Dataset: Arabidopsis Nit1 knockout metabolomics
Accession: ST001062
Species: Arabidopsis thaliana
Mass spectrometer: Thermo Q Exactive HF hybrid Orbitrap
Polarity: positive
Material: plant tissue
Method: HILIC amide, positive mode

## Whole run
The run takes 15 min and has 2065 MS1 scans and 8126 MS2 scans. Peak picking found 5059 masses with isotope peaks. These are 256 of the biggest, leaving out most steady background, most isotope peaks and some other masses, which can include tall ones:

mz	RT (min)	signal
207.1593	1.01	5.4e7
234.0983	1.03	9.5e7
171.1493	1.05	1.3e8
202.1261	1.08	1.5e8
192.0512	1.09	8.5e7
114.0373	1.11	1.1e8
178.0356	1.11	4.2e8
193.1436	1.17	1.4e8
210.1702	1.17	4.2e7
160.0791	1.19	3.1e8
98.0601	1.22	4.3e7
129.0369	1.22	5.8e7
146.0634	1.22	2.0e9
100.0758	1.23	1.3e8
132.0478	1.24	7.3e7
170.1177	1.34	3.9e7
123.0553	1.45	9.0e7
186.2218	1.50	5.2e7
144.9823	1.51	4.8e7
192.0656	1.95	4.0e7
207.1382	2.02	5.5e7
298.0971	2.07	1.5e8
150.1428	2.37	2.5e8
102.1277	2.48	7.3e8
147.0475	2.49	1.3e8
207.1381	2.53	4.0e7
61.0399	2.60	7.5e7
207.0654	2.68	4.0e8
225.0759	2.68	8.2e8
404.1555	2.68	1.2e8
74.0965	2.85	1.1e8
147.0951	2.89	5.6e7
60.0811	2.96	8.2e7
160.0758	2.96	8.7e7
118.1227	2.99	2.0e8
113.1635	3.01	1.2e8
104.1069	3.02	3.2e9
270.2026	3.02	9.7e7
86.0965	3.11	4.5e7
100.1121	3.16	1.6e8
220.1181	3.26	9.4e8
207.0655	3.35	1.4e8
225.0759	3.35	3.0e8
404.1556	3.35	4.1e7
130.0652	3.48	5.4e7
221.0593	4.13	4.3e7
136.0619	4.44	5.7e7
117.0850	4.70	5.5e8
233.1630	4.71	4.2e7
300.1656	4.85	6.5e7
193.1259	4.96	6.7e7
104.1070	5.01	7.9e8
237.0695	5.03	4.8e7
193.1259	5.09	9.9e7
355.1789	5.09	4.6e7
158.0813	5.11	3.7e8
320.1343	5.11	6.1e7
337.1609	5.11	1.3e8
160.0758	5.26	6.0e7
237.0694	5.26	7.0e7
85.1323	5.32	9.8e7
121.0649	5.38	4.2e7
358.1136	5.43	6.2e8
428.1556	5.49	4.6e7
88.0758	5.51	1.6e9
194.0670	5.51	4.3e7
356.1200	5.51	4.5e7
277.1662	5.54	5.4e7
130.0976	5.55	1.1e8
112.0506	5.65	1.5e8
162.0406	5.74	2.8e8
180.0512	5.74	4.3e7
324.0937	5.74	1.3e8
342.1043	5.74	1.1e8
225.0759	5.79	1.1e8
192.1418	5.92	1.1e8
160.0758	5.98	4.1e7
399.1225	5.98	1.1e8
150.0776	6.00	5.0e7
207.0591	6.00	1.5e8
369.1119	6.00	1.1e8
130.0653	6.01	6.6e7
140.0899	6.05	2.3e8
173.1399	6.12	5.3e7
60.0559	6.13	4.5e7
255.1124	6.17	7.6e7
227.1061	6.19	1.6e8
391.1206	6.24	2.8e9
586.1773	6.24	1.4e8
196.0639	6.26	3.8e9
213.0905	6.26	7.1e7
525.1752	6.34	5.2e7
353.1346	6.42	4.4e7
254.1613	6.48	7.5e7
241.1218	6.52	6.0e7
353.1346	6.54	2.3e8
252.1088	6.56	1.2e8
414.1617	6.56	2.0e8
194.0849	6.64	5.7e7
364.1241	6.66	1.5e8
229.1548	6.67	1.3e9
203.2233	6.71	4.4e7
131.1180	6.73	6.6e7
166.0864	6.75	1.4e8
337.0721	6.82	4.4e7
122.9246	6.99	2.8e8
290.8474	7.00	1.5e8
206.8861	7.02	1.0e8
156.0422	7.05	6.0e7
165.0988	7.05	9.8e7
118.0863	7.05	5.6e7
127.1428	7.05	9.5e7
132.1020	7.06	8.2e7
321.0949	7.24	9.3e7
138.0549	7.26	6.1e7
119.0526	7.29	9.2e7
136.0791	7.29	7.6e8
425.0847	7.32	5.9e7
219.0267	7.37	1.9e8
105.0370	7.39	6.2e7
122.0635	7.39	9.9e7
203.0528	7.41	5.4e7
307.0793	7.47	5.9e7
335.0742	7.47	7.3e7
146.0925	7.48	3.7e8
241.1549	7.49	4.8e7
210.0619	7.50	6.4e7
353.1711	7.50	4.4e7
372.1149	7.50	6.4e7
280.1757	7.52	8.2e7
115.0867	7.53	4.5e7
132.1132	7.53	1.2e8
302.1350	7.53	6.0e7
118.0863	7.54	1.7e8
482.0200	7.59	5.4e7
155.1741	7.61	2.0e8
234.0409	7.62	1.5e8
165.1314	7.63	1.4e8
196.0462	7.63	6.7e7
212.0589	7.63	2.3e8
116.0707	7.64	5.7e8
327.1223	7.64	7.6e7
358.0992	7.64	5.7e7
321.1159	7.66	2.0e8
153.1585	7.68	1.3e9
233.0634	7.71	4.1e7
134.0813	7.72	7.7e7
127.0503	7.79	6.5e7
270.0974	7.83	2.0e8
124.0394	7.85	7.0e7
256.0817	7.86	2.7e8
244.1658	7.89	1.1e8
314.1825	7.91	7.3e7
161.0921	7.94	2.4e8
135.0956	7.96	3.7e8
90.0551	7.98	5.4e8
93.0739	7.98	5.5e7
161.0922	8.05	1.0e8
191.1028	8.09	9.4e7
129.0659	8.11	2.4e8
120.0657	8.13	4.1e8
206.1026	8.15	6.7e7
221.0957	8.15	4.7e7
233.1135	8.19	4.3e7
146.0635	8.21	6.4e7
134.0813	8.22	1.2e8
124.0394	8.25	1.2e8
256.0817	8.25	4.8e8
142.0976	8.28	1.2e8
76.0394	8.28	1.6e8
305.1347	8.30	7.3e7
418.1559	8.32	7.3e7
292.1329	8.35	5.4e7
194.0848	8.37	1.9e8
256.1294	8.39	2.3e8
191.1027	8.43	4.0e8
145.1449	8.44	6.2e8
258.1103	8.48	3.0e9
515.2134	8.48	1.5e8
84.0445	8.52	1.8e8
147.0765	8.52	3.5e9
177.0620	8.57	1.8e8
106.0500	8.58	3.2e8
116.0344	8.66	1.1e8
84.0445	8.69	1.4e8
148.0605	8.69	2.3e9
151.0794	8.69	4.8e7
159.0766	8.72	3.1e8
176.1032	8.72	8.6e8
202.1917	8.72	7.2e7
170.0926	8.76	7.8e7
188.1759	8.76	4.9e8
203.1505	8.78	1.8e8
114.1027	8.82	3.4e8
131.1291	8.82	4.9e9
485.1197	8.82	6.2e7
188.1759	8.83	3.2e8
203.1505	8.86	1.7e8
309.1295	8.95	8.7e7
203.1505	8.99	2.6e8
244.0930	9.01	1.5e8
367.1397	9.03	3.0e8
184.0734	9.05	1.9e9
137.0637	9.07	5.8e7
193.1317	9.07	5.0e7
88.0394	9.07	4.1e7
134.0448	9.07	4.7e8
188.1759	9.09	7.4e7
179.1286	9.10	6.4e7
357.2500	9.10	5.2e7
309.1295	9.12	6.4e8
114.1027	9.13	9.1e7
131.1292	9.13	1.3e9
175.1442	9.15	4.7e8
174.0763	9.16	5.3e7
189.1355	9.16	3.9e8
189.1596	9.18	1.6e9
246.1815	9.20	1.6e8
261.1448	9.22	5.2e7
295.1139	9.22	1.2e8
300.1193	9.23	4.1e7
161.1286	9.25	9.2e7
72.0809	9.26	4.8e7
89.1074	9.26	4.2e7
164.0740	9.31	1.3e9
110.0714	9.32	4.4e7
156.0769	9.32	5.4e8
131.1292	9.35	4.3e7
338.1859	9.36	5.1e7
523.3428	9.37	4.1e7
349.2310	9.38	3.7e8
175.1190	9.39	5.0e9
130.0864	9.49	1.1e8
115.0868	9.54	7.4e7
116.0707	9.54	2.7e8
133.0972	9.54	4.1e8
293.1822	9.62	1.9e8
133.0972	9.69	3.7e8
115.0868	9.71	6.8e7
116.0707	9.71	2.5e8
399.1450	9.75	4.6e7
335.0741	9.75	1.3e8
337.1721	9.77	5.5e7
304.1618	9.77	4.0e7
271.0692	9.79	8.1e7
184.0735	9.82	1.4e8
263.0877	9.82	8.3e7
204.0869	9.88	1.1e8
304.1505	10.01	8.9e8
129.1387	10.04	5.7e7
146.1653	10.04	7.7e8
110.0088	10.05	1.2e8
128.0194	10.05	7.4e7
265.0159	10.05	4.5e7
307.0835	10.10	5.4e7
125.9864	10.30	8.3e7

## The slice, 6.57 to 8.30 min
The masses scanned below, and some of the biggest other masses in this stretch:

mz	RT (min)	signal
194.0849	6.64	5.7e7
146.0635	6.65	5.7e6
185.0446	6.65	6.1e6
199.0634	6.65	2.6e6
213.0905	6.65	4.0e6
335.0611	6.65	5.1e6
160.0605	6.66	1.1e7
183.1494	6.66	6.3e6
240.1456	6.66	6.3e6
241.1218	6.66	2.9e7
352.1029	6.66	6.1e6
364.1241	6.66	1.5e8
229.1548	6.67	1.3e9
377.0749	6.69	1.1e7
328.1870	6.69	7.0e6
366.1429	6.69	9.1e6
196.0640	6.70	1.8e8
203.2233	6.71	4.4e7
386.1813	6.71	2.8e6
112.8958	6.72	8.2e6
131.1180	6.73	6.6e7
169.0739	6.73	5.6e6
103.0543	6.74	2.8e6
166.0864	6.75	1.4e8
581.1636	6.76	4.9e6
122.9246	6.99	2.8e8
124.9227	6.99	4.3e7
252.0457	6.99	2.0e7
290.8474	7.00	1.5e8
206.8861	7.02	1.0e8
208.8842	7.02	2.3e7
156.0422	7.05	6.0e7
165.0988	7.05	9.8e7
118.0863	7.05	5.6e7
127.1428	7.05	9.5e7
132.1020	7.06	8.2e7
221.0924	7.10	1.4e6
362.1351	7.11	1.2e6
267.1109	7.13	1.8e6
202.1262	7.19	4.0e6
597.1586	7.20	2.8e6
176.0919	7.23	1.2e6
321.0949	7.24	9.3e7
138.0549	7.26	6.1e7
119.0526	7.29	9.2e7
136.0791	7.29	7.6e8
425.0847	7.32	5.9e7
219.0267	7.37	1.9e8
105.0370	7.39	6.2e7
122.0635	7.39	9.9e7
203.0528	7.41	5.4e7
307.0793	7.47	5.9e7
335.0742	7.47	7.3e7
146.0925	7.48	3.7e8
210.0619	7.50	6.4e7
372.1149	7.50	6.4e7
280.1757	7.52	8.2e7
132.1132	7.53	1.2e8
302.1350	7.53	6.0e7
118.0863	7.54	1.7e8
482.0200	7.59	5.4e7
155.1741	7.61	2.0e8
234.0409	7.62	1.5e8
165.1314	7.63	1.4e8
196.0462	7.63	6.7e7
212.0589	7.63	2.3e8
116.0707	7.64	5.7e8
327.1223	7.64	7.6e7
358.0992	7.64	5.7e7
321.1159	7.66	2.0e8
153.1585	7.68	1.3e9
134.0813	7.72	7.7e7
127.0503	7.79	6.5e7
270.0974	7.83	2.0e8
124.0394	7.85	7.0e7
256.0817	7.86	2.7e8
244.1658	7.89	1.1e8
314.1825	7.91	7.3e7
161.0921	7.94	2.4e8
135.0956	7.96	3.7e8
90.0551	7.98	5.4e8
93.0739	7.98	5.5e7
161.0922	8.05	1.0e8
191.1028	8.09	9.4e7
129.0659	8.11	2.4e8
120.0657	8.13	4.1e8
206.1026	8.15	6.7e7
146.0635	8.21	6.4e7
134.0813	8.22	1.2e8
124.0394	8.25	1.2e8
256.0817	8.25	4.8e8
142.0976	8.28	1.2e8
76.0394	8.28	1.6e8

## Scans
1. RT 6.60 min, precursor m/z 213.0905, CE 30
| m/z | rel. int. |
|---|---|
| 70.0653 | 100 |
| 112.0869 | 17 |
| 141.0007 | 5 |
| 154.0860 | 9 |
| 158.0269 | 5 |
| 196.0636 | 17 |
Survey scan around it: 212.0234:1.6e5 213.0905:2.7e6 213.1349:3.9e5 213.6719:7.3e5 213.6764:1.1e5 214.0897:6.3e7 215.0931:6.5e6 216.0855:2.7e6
Ion formula probably C6H17N2O4S+. This scan alone may not settle the call. Estimated probability 0.83.
Peak formulas, by exact mass: 70.0653: C4H8N+ | 196.0636: C6H14NO4S+ (NH3 lost)
Candidates for C6H13NO4S [M+NH4]+, with the chance of each: MES, O=S(=O)(O)CCN1CCOCC1, p=0.25 | something else, p=0.75

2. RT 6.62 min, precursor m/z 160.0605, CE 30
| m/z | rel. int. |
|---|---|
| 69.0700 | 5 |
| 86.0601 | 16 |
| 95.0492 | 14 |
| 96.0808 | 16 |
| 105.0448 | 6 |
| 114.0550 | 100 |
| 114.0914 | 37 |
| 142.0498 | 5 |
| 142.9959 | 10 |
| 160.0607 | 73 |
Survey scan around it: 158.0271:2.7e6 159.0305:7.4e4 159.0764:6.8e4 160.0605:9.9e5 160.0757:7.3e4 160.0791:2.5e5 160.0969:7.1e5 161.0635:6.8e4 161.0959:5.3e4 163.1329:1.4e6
Ion C6H10NO4+, likely [M+H]+ of C6H9NO4; structure open. Estimated probability 0.86. The spectrum may be mixed.
Peak formulas, by exact mass: 69.0700: C5H9+ (CHNO4 lost) | 86.0601: C4H8NO+ (C2H2O3 lost) | 114.0550: C5H8NO2+ (CH2O2 lost) | 142.0498: C6H8NO3+ (H2O lost) | 160.0607: C6H10NO4+ (precursor)
Candidates for C6H9NO4 [M+H]+, with the chance of each: N-methyl-2-oxoglutaramic acid, CNC(=O)CCC(=O)C(=O)O, p=0.13 | something else, p=0.87

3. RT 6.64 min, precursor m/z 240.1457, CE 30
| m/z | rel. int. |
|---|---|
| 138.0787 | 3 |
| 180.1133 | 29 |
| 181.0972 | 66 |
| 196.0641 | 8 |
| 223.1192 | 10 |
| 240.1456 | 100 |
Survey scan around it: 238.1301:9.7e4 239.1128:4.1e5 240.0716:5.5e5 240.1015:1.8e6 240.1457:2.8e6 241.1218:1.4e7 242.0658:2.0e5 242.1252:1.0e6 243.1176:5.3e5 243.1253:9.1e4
Ion C10H18N5O2+, likely [M+H]+ of C10H17N5O2; structure open. Estimated probability 0.86.
Peak formulas, by exact mass: 180.1133: C9H14N3O+ (CH4N2O lost) | 181.0972: C9H13N2O2+ (CH5N3 lost) | 223.1192: C10H15N4O2+ (NH3 lost) | 240.1456: C10H18N5O2+ (precursor)

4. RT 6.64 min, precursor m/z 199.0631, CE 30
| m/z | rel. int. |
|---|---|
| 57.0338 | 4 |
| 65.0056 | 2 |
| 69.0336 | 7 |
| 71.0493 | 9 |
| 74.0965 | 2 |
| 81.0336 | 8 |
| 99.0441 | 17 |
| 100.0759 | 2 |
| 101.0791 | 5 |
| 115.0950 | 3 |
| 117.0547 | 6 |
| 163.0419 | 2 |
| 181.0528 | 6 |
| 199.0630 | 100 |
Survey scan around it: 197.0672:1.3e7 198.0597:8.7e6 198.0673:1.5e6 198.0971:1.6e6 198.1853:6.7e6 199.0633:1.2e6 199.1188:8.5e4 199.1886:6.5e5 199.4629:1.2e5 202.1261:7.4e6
Ion formula probably C6H15O5S+. Estimated probability 0.67.
Peak formulas, by exact mass: 57.0338: C3H5O+ | 65.0056: CH5OS+ | 69.0336: C4H5O+ | 71.0493: C4H7O+ | 81.0336: C5H5O+ | 99.0441: C5H7O2+ | 117.0547: C5H9O3+ | 163.0419: C6H11O3S+ (2 H2O lost) | 181.0528: C6H13O4S+ (H2O lost) | 199.0630: C6H15O5S+ (precursor)
Candidates for C6H14O5S [M+H]+, with the chance of each: 5-methylsulfanyloxypentane-1,2,3,4-tetrol, CSOCC(O)C(O)C(O)CO, p=0.19 | CS(=O)CC(O)C(O)C(O)CO (in silico), p=0.11 | something else, p=0.70

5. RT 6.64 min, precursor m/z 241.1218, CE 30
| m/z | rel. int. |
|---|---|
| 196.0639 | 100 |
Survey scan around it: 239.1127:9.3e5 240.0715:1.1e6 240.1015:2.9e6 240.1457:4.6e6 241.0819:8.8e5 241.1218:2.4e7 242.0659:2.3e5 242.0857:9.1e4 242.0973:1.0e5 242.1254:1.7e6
The ion is C8H21N2O4S+. This scan alone may not settle the call. Estimated probability 0.92.
Peak formulas, by exact mass: 196.0639: C6H14NO4S+ (C2H7N lost)

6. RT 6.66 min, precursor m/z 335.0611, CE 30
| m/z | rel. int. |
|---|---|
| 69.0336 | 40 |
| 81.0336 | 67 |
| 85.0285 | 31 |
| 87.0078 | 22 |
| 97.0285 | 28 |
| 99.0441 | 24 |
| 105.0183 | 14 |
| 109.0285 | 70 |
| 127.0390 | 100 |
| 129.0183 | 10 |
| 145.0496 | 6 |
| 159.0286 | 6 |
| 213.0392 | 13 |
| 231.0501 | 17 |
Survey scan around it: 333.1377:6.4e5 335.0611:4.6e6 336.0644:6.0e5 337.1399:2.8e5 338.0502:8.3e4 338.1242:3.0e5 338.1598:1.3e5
Ion formula probably C12H15O11+. Estimated probability 0.75.
Peak formulas, by exact mass: 69.0336: C4H5O+ | 81.0336: C5H5O+ | 85.0285: C4H5O2+ | 87.0078: C3H3O3+ | 97.0285: C5H5O2+ | 99.0441: C5H7O2+ | 105.0183: C3H5O4+ | 109.0285: C6H5O2+ | 127.0390: C6H7O3+ | 129.0183: C5H5O4+ | 145.0496: C6H9O4+ | 159.0286: C6H7O5+ | 213.0392: C9H9O6+ | 231.0501: C9H11O7+

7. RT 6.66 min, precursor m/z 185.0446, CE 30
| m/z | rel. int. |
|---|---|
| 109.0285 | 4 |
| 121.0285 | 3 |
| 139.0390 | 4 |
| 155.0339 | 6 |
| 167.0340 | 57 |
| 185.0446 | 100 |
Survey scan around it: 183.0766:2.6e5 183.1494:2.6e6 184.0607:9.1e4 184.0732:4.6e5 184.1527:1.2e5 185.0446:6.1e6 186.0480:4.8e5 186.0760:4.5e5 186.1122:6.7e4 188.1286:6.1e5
Ion C8H9O5+, likely [M+H]+ of C8H8O5; structure open. Estimated probability 0.93.
Peak formulas, by exact mass: 109.0285: C6H5O2+ (C2H4O3 lost) | 121.0285: C7H5O2+ (CH2O2 + H2O lost) | 139.0390: C7H7O3+ (CH2O2 lost) | 155.0339: C7H7O4+ (CH2O lost) | 167.0340: C8H7O4+ (H2O lost) | 185.0446: C8H9O5+ (precursor)

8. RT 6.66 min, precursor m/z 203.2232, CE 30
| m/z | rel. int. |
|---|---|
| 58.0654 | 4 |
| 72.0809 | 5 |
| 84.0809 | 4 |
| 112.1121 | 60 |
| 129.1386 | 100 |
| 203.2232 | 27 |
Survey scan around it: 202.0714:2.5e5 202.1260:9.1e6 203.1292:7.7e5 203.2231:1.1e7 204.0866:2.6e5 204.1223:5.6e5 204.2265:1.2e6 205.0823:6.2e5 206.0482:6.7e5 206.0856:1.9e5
Ion C10H27N4+, likely [M+H]+ of C10H26N4; structure open. Estimated probability 0.99.
Peak formulas, by exact mass: 58.0654: C3H8N+ | 72.0809: C4H10N+ | 84.0809: C5H10N+ | 129.1386: C7H17N2+ (C3H10N2 lost) | 203.2232: C10H27N4+ (precursor)

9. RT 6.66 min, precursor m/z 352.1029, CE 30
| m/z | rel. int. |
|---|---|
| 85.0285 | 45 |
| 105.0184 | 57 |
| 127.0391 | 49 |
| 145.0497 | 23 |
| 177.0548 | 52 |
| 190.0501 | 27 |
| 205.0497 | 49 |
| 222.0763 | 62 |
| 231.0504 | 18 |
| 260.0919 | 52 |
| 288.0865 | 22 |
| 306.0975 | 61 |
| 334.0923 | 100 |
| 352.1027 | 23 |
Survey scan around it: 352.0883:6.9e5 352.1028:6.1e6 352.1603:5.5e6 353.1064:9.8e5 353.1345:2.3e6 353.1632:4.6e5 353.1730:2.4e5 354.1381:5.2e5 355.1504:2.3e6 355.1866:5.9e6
Ion C16H18NO8+, likely [M+H]+ of C16H17NO8; structure open. Estimated probability 0.82. The spectrum may be mixed.
Peak formulas, by exact mass: 85.0285: C4H5O2+ | 105.0184: C3H5O4+ | 127.0391: C6H7O3+ | 145.0497: C6H9O4+ | 177.0548: C10H9O3+ | 190.0501: C10H8NO3+ | 205.0497: C11H9O4+ | 222.0763: C11H12NO4+ | 231.0504: C9H11O7+ | 260.0919: C14H14NO4+ (C2H4O4 lost) | 288.0865: C15H14NO5+ (CH2O2 + H2O lost) | 306.0975: C15H16NO6+ (CH2O2 lost) | 334.0923: C16H16NO7+ (H2O lost) | 352.1027: C16H18NO8+ (precursor)

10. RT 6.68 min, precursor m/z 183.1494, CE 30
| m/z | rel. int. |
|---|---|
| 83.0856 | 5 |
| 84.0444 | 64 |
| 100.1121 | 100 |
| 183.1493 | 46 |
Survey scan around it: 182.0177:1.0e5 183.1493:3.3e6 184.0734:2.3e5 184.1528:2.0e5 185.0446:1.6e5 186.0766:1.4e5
The ion is C10H19N2O+. May be an in-source fragment. Estimated probability 1.00.
Peak formulas, by exact mass: 83.0856: C6H11+ | 84.0444: C4H6NO+ (C6H13N lost) | 100.1121: C6H14N+ (C4H5NO lost) | 183.1493: C10H19N2O+ (precursor)

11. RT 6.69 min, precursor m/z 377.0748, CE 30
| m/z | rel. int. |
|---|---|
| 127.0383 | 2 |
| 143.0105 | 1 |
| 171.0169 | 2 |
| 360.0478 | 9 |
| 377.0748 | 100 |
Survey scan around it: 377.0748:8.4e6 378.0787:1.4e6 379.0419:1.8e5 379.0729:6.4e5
Ion C15H18KN2O7+, likely [M+K]+ of C15H18N2O7; structure open. This ion alone may not settle the call. Estimated probability 0.93.
Peak formulas, by exact mass: 127.0383: C6H7O3+ | 143.0105: C4H8KO3+ | 171.0169: C4H8KN2O3+ | 360.0478: C15H15KNO7+ (NH3 lost) | 377.0748: C15H18KN2O7+ (precursor)

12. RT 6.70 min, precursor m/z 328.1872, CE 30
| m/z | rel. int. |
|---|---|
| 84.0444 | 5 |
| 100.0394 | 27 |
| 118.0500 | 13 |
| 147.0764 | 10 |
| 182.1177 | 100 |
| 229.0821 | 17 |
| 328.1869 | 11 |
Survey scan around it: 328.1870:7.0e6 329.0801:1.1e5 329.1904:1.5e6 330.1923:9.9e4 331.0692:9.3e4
Ion C15H26N3O5+, likely [M+H]+ of C15H25N3O5; structure open. Estimated probability 0.98.
Peak formulas, by exact mass: 84.0444: C4H6NO+ | 100.0394: C4H6NO2+ | 118.0500: C4H8NO3+ | 147.0764: C5H11N2O3+ | 182.1177: C10H16NO2+ | 229.0821: C9H13N2O5+ (C6H13N lost) | 328.1869: C15H26N3O5+ (precursor)
Candidates for C15H25N3O5 [M+H]+, with the chance of each: NC(=O)CCC(NC(=O)CCC(=O)NC1CCCCC1)C(=O)O (in silico), p=0.22 | something else, p=0.78

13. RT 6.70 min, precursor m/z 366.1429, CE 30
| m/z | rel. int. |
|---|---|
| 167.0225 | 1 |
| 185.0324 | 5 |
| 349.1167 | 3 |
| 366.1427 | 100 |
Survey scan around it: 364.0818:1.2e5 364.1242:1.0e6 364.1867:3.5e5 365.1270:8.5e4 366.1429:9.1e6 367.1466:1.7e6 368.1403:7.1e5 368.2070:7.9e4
Appears at about the same time as scan 12, and together they fit one molecule, C15H25N3O5, as [M+H]+ there and [M+K]+ here. The ion is then C15H25KN3O5+.
Peak formulas, by exact mass: 167.0225: C5H8KN2O2+ | 185.0324: C5H10KN2O3+ | 349.1167: C15H22KN2O5+ (NH3 lost) | 366.1427: C15H25KN3O5+ (precursor)

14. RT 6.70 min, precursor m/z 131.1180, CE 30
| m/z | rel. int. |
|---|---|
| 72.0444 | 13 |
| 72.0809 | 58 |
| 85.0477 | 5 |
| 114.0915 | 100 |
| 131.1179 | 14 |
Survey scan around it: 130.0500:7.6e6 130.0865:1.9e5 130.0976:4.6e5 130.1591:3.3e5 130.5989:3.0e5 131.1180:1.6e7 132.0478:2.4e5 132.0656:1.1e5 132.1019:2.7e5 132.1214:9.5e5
[M+H]+ of C6H14N2O: N-acetylputrescine, CC(=O)NCCCCN. Estimated probability 1.00.
Peak formulas, by exact mass: 72.0444: C3H6NO+ (C3H9N lost) | 72.0809: C4H10N+ (piece *CCCCN) | 114.0915: C6H12NO+ (NH3 lost) | 131.1179: C6H15N2O+ (precursor)
Candidates for C6H14N2O [M+H]+, with the chance of each: N-acetylputrescine, CC(=O)NCCCCN, p=1.00 | something else, p=0.00

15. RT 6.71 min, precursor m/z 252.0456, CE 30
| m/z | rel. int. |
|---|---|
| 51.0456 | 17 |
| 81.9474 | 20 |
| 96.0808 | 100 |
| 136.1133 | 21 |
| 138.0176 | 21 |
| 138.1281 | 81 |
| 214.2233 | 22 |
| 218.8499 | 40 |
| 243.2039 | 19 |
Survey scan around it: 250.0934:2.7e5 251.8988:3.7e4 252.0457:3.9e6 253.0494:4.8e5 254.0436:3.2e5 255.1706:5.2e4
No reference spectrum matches. No formula scored well.

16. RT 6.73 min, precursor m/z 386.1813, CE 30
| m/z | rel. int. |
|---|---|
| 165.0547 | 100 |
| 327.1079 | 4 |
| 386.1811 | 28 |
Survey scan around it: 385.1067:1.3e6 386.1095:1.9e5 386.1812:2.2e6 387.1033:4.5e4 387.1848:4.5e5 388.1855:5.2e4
Ion C18H28NO8+, likely [M]+ of C18H28NO8; structure open. Estimated probability 0.96. Class: Benzene and substituted derivatives.
Peak formulas, by exact mass: 165.0547: C9H9O3+ | 327.1079: C15H19O8+ (C3H9N lost) | 386.1811: C18H28NO8+ (precursor)
Candidates for C18H28NO8 [M]+, with the chance of each: C[N+](C)(C)CCOC(=O)c1ccc(OC2OC(CO)C(O)C(O)C2O)cc1 (in silico), p=0.17 | C[N+](C)(C)CCOC(=O)c1ccccc1OC1OC(CO)C(O)C(O)C1O (in silico), p=0.04 | something else, p=0.79

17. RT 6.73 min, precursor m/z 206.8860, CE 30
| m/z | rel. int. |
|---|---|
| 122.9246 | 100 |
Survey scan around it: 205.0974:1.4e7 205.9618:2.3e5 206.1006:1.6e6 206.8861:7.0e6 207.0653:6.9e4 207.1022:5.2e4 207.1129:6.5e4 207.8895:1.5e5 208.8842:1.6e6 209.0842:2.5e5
Reads as inorganic or metal-containing ion. Estimated probability 0.80.

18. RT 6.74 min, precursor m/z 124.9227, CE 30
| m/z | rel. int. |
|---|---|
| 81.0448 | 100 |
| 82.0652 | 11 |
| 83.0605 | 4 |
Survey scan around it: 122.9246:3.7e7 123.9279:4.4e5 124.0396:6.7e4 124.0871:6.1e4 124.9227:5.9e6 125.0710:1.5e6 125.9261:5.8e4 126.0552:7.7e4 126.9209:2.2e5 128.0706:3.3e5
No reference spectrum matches. No formula scored well.

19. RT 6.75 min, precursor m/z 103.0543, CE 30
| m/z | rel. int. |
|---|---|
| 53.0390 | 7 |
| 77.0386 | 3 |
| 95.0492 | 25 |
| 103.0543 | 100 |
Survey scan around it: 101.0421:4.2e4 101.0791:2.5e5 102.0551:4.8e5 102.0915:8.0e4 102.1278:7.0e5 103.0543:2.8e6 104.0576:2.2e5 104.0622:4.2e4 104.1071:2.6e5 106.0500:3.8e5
The ion is C8H7+. May be an in-source fragment.

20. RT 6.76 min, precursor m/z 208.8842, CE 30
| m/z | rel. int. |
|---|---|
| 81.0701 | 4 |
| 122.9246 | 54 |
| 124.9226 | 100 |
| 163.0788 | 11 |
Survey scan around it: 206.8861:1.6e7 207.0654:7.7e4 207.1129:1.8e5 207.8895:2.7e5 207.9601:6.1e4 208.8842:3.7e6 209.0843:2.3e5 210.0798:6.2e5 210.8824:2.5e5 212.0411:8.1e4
Reads as inorganic or metal-containing ion. Estimated probability 0.80.

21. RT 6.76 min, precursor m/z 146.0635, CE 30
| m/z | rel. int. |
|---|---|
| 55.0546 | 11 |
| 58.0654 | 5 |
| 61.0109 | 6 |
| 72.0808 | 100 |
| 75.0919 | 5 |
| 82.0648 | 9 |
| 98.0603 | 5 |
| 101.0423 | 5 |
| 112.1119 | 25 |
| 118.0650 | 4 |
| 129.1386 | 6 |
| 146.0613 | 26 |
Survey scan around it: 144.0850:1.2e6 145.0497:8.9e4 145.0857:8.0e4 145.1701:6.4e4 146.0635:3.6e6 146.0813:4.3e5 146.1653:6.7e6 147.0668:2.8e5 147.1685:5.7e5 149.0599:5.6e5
Ion C6H12NOS+, likely [M+H]+ of C6H11NOS; structure open. Estimated probability 0.89. The spectrum may be mixed.
Peak formulas, by exact mass: 55.0546: C4H7+ (C2H5NOS lost) | 58.0654: C3H8N+ (C3H4OS lost) | 61.0109: C2H5S+ (C4H7NO lost) | 72.0808: C4H10N+ (C2H2OS lost) | 82.0648: C5H8N+ (CH4OS lost) | 98.0603: C5H8NO+ (CH4S lost) | 101.0423: C5H9S+ (CH3NO lost)
Candidates for C6H11NOS [M+H]+, with the chance of each: 2-propan-2-yl-1,3-thiazolidin-4-one, CC(C)C1NC(=O)CS1, p=0.07 | 6,6-dimethylthiomorpholin-3-one, CC1(C)CNC(=O)CS1, p=0.05 | 2-propyl-1,3-thiazolidin-4-one, CCCC1NC(=O)CS1, p=0.04 | something else, p=0.84

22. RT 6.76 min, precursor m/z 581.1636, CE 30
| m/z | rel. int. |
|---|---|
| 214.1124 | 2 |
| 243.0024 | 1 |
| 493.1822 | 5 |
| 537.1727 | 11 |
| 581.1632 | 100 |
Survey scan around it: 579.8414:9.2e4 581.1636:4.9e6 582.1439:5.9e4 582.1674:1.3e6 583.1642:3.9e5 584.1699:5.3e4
Ion C25H34KO13+, likely [M+K]+ of C25H34O13; structure open. This ion alone may not settle the call. Estimated probability 0.92.
Peak formulas, by exact mass: 214.1124: C13H19K+• | 537.1727: C24H34KO11+ (CO2 lost) | 581.1632: C25H34KO13+ (precursor)

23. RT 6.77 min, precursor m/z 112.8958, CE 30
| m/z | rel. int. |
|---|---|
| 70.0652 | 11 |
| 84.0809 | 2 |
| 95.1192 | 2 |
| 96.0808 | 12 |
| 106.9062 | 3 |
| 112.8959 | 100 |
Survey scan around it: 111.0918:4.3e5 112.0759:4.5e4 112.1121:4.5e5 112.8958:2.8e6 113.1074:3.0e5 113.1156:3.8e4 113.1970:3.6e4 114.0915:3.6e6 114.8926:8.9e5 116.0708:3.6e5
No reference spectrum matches. No formula scored well.

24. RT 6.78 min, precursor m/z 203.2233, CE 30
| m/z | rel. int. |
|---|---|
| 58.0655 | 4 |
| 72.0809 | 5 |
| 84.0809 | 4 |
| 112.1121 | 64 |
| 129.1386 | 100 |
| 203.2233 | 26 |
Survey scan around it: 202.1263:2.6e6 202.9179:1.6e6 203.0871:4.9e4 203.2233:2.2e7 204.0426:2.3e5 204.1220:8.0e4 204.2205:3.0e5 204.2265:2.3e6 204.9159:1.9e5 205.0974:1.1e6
Ion C10H27N4+, likely [M+H]+ of C10H26N4; structure open. Estimated probability 1.00.
Peak formulas, by exact mass: 58.0655: C3H8N+ | 72.0809: C4H10N+ | 84.0809: C5H10N+ | 129.1386: C7H17N2+ (C3H10N2 lost) | 203.2233: C10H27N4+ (precursor)

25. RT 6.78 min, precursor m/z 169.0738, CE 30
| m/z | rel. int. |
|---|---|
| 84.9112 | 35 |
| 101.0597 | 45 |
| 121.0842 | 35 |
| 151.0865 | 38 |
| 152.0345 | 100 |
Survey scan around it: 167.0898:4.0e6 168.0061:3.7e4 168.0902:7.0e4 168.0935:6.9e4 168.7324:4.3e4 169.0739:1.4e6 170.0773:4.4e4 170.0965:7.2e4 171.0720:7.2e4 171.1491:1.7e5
Comes out with scan 14, and together they fit one molecule, C6H14N2O, as [M+H]+ there and [M+K]+ here. That would make the ion C6H14KN2O+.

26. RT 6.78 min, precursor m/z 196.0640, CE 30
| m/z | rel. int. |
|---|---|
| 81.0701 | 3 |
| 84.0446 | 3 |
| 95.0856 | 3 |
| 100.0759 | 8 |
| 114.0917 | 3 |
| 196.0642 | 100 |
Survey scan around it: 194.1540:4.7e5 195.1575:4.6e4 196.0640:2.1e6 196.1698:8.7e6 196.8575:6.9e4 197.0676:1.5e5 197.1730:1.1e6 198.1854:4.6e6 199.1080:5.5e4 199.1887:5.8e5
[M+H]+ of C6H13NO4S; probably MES, O=S(=O)(O)CCN1CCOCC1 or a near isomer. Estimated probability 0.87. The spectrum may be mixed.
Peak formulas, by exact mass: 81.0701: C6H9+ | 84.0446: C4H6NO+ | 100.0759: C5H10NO+ (CH4O3S lost) | 114.0917: C6H12NO+ (H2O3S lost) | 196.0642: C6H14NO4S+ (precursor)
Candidates for C6H13NO4S [M+H]+, with the chance of each: MES, O=S(=O)(O)CCN1CCOCC1, p=0.47 | something else, p=0.53

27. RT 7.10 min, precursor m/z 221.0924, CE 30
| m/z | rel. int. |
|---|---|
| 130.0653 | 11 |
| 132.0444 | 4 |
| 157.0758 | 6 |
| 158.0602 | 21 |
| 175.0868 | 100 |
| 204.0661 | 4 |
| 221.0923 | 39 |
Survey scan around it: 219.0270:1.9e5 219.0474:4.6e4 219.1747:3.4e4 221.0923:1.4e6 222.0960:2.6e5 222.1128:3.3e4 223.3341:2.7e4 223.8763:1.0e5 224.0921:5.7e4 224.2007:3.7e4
[M+H]+ of C11H12N2O3; best candidate, uncertain: Oxindolylalanine, NC(CC1C(=O)Nc2ccccc21)C(=O)O. Estimated probability 0.64. Class: Indoles and derivatives.
Peak formulas, by exact mass: 130.0653: C9H8N+ (C2H5NO3 lost) | 132.0444: C8H6NO+ (C3H7NO2 lost) | 157.0758: C10H9N2+ (CH2O2 + H2O lost) | 158.0602: C10H8NO+ (CH5NO2 lost) | 175.0868: C10H11N2O+ (CH2O2 lost) | 204.0661: C11H10NO3+ (NH3 lost) | 221.0923: C11H13N2O3+ (precursor)
Candidates for C11H12N2O3 [M+H]+, with the chance of each: Oxindolylalanine, NC(CC1C(=O)Nc2ccccc21)C(=O)O, p=0.64 | O=C(O)C1CC2c3ccccc3NOC2N1, p=0.04 | 2-(3-amino-2-oxo-3,4-dihydro-1H-quinolin-4-yl)acetic acid, NC1C(=O)Nc2ccccc2C1CC(=O)O, p=0.04 | O=C(O)C1CC2(O)c3ccccc3NC2N1, p=0.03 | something else, p=0.25

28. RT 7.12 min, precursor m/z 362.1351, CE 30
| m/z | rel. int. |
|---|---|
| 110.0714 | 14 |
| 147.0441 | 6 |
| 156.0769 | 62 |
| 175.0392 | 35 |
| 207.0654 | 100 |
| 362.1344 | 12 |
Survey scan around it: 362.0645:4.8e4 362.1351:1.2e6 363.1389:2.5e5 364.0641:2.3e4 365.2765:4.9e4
Ion C17H20N3O6+, likely [M+H]+ of C17H19N3O6; structure open. Estimated probability 1.00.
Peak formulas, by exact mass: 110.0714: C5H8N3+ | 147.0441: C9H7O2+ | 156.0769: C6H10N3O2+ | 175.0392: C10H7O3+ | 207.0654: C11H11O4+ | 362.1344: C17H20N3O6+ (precursor)
Candidates for C17H19N3O6 [M+H]+, with the chance of each: COc1cc(C=CC(=O)NC(Cc2cnc[nH]2)C(=O)O)cc(OC)c1O (in silico), p=0.17 | something else, p=0.83

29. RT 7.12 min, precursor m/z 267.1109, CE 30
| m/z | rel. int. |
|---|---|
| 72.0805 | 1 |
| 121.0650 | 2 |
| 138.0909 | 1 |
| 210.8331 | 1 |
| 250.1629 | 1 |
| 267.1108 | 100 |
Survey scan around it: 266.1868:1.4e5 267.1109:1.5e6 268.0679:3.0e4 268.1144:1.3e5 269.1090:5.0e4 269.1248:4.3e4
The ion is C11H20KN2O3+. This ion alone may not settle the call. Estimated probability 0.97.
Peak formulas, by exact mass: 72.0805: C4H10N+ | 121.0650: C8H9O+ | 138.0909: C8H12NO+ | 267.1108: C11H20KN2O3+ (precursor)

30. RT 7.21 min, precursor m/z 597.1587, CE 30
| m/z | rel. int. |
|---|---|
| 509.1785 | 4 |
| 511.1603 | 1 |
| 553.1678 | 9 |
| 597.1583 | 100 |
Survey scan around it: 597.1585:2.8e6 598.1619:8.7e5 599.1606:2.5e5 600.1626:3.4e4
Ion C25H34KO14+, likely [M+K]+ of C25H34O14; structure open. This ion alone may not settle the call. Estimated probability 0.92.
Peak formulas, by exact mass: 509.1785: C23H34KO10+ (C2O4 lost) | 553.1678: C24H34KO12+ (CO2 lost) | 597.1583: C25H34KO14+ (precursor)

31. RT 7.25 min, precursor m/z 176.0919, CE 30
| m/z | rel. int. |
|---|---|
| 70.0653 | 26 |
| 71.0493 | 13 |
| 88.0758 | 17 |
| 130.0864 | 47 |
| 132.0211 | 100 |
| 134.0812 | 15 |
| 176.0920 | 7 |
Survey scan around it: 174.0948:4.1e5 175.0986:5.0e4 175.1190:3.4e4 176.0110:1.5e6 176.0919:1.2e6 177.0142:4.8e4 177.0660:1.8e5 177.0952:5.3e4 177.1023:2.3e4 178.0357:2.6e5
The ion is C7H14NO4+. Estimated probability 0.97. The spectrum may be mixed.
Peak formulas, by exact mass: 70.0653: C4H8N+ | 71.0493: C4H7O+ | 88.0758: C4H10NO+ (C3H4O3 lost) | 130.0864: C6H12NO2+ (CH2O2 lost) | 134.0812: C5H12NO3+ (C2H2O lost) | 176.0920: C7H14NO4+ (precursor)

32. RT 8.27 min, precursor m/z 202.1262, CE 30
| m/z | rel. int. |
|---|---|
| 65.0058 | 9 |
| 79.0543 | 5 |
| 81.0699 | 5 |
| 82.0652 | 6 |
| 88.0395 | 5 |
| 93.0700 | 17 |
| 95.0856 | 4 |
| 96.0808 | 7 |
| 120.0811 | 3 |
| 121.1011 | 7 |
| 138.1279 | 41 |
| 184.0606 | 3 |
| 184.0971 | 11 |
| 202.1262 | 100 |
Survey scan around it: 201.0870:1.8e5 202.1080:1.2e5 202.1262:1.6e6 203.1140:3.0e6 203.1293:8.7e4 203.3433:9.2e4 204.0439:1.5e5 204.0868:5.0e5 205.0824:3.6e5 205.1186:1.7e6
[M+H]+ of C10H19NOS, probably 9-methanesulfinylnonanenitrile, C[S+]([O-])CCCCCCCCC#N. Estimated probability 0.75.
Peak formulas, by exact mass: 65.0058: CH5OS+ | 79.0543: C6H7+ | 81.0699: C6H9+ | 82.0652: C5H8N+ (piece *CCCCC#N) | 93.0700: C7H9+ | 95.0856: C7H11+ | 96.0808: C6H10N+ (piece *CCCCCC#N) | 120.0811: C8H10N+ | 121.1011: C9H13+ | 138.1279: C9H16N+ (piece *CCCCCCCCC#N) | 202.1262: C10H20NOS+ (precursor)
Candidates for C10H19NOS [M+H]+, with the chance of each: 9-methanesulfinylnonanenitrile, C[S+]([O-])CCCCCCCCC#N, p=0.75 | something else, p=0.25

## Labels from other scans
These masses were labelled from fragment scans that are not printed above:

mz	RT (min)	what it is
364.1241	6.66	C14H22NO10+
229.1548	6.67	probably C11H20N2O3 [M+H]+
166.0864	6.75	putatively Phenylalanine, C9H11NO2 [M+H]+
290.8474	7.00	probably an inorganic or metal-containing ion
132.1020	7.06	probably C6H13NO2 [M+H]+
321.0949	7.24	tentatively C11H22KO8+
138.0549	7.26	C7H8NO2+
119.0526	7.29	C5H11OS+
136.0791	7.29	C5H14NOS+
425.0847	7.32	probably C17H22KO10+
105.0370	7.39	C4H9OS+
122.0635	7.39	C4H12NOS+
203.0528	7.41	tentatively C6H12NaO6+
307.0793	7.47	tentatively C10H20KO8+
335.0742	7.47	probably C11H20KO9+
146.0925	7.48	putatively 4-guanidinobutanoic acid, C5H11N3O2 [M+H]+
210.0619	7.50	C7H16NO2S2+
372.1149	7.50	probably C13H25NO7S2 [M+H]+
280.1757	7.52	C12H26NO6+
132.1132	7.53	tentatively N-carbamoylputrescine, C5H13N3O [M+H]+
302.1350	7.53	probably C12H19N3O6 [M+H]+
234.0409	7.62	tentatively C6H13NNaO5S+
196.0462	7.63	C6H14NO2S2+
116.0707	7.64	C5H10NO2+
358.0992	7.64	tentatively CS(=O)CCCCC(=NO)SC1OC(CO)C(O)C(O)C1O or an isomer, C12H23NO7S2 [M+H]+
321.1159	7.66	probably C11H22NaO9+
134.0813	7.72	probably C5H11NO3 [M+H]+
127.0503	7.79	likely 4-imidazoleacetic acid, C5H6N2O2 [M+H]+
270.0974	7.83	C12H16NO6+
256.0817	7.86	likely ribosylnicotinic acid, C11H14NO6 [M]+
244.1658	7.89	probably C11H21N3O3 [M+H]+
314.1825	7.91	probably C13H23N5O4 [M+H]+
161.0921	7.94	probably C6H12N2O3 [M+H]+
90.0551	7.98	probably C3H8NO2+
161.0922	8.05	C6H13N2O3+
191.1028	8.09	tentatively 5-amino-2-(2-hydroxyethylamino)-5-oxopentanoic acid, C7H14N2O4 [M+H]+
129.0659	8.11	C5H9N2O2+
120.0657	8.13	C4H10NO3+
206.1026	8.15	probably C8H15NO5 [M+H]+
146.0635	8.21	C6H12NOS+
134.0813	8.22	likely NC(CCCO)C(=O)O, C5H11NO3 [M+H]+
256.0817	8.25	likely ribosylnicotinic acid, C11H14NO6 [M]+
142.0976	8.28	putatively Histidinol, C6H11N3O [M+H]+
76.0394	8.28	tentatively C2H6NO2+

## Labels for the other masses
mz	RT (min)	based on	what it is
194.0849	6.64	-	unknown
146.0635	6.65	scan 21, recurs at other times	probably C6H11NOS [M+H]+ (the spectrum may be mixed) (perhaps background, or a peak's tail)
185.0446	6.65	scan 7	probably C8H8O5 [M+H]+
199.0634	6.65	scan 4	tentatively C6H15O5S+
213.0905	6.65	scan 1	tentatively C6H17N2O4S+
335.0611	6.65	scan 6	tentatively C12H15O11+
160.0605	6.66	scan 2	probably C6H9NO4 [M+H]+ (the spectrum may be mixed)
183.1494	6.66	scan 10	C10H19N2O+
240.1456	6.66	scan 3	probably C10H17N5O2 [M+H]+
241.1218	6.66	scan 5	probably C8H21N2O4S+
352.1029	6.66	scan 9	probably C16H17NO8 [M+H]+ (the spectrum may be mixed)
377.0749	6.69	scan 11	probably C15H18N2O7 [M+K]+
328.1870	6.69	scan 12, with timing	probably [M+H]+ of the molecule that gives 366.1429 (C15H25N3O5)
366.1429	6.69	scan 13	probably C15H25N3O5 [M+K]+
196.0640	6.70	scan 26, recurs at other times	likely MES or an isomer, C6H13NO4S [M+H]+ (the spectrum may be mixed), usually a lab contaminant (perhaps background, or a peak's tail)
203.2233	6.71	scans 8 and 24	probably C10H26N4 [M+H]+
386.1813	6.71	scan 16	probably C18H28NO8 [M]+
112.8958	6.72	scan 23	unknown
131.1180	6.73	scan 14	N-acetylputrescine, C6H14N2O [M+H]+
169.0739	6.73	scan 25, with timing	probably [M+K]+ of the molecule that gives 131.1180 (N-acetylputrescine)
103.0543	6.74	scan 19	probably C8H7+
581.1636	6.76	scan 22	probably C25H34O13 [M+K]+
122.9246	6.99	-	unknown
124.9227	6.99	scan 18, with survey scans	probably an isotope peak of 122.9246
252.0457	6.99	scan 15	unknown
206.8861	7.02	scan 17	probably an inorganic or metal-containing ion
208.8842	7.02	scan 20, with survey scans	probably an isotope peak of 206.8861
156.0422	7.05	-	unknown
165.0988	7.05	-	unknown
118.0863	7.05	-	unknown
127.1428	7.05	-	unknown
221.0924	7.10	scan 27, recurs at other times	tentatively Oxindolylalanine, C11H12N2O3 [M+H]+ (perhaps background, or a peak's tail)
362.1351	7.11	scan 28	probably C17H19N3O6 [M+H]+
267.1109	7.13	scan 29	probably C11H20KN2O3+
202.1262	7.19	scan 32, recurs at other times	likely 9-methanesulfinylnonanenitrile, C10H19NOS [M+H]+ (perhaps background, or a peak's tail)
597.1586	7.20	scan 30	probably C25H34O14 [M+K]+
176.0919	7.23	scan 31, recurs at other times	C7H14NO4+ (the spectrum may be mixed) (perhaps background, or a peak's tail)
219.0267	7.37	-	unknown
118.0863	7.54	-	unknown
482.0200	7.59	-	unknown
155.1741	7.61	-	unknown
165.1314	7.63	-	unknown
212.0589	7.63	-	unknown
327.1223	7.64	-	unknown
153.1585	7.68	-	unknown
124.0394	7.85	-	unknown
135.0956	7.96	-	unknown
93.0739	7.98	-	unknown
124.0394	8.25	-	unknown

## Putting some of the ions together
- At 6.69 min, 2 masses probably come from one molecule, C15H25N3O5: 366.1429 [M+K]+ and 328.1870 [M+H]+.
- At 6.73 min, 2 masses probably come from one molecule, N-acetylputrescine (C6H14N2O): 131.1180 [M+H]+ and 169.0739 [M+K]+.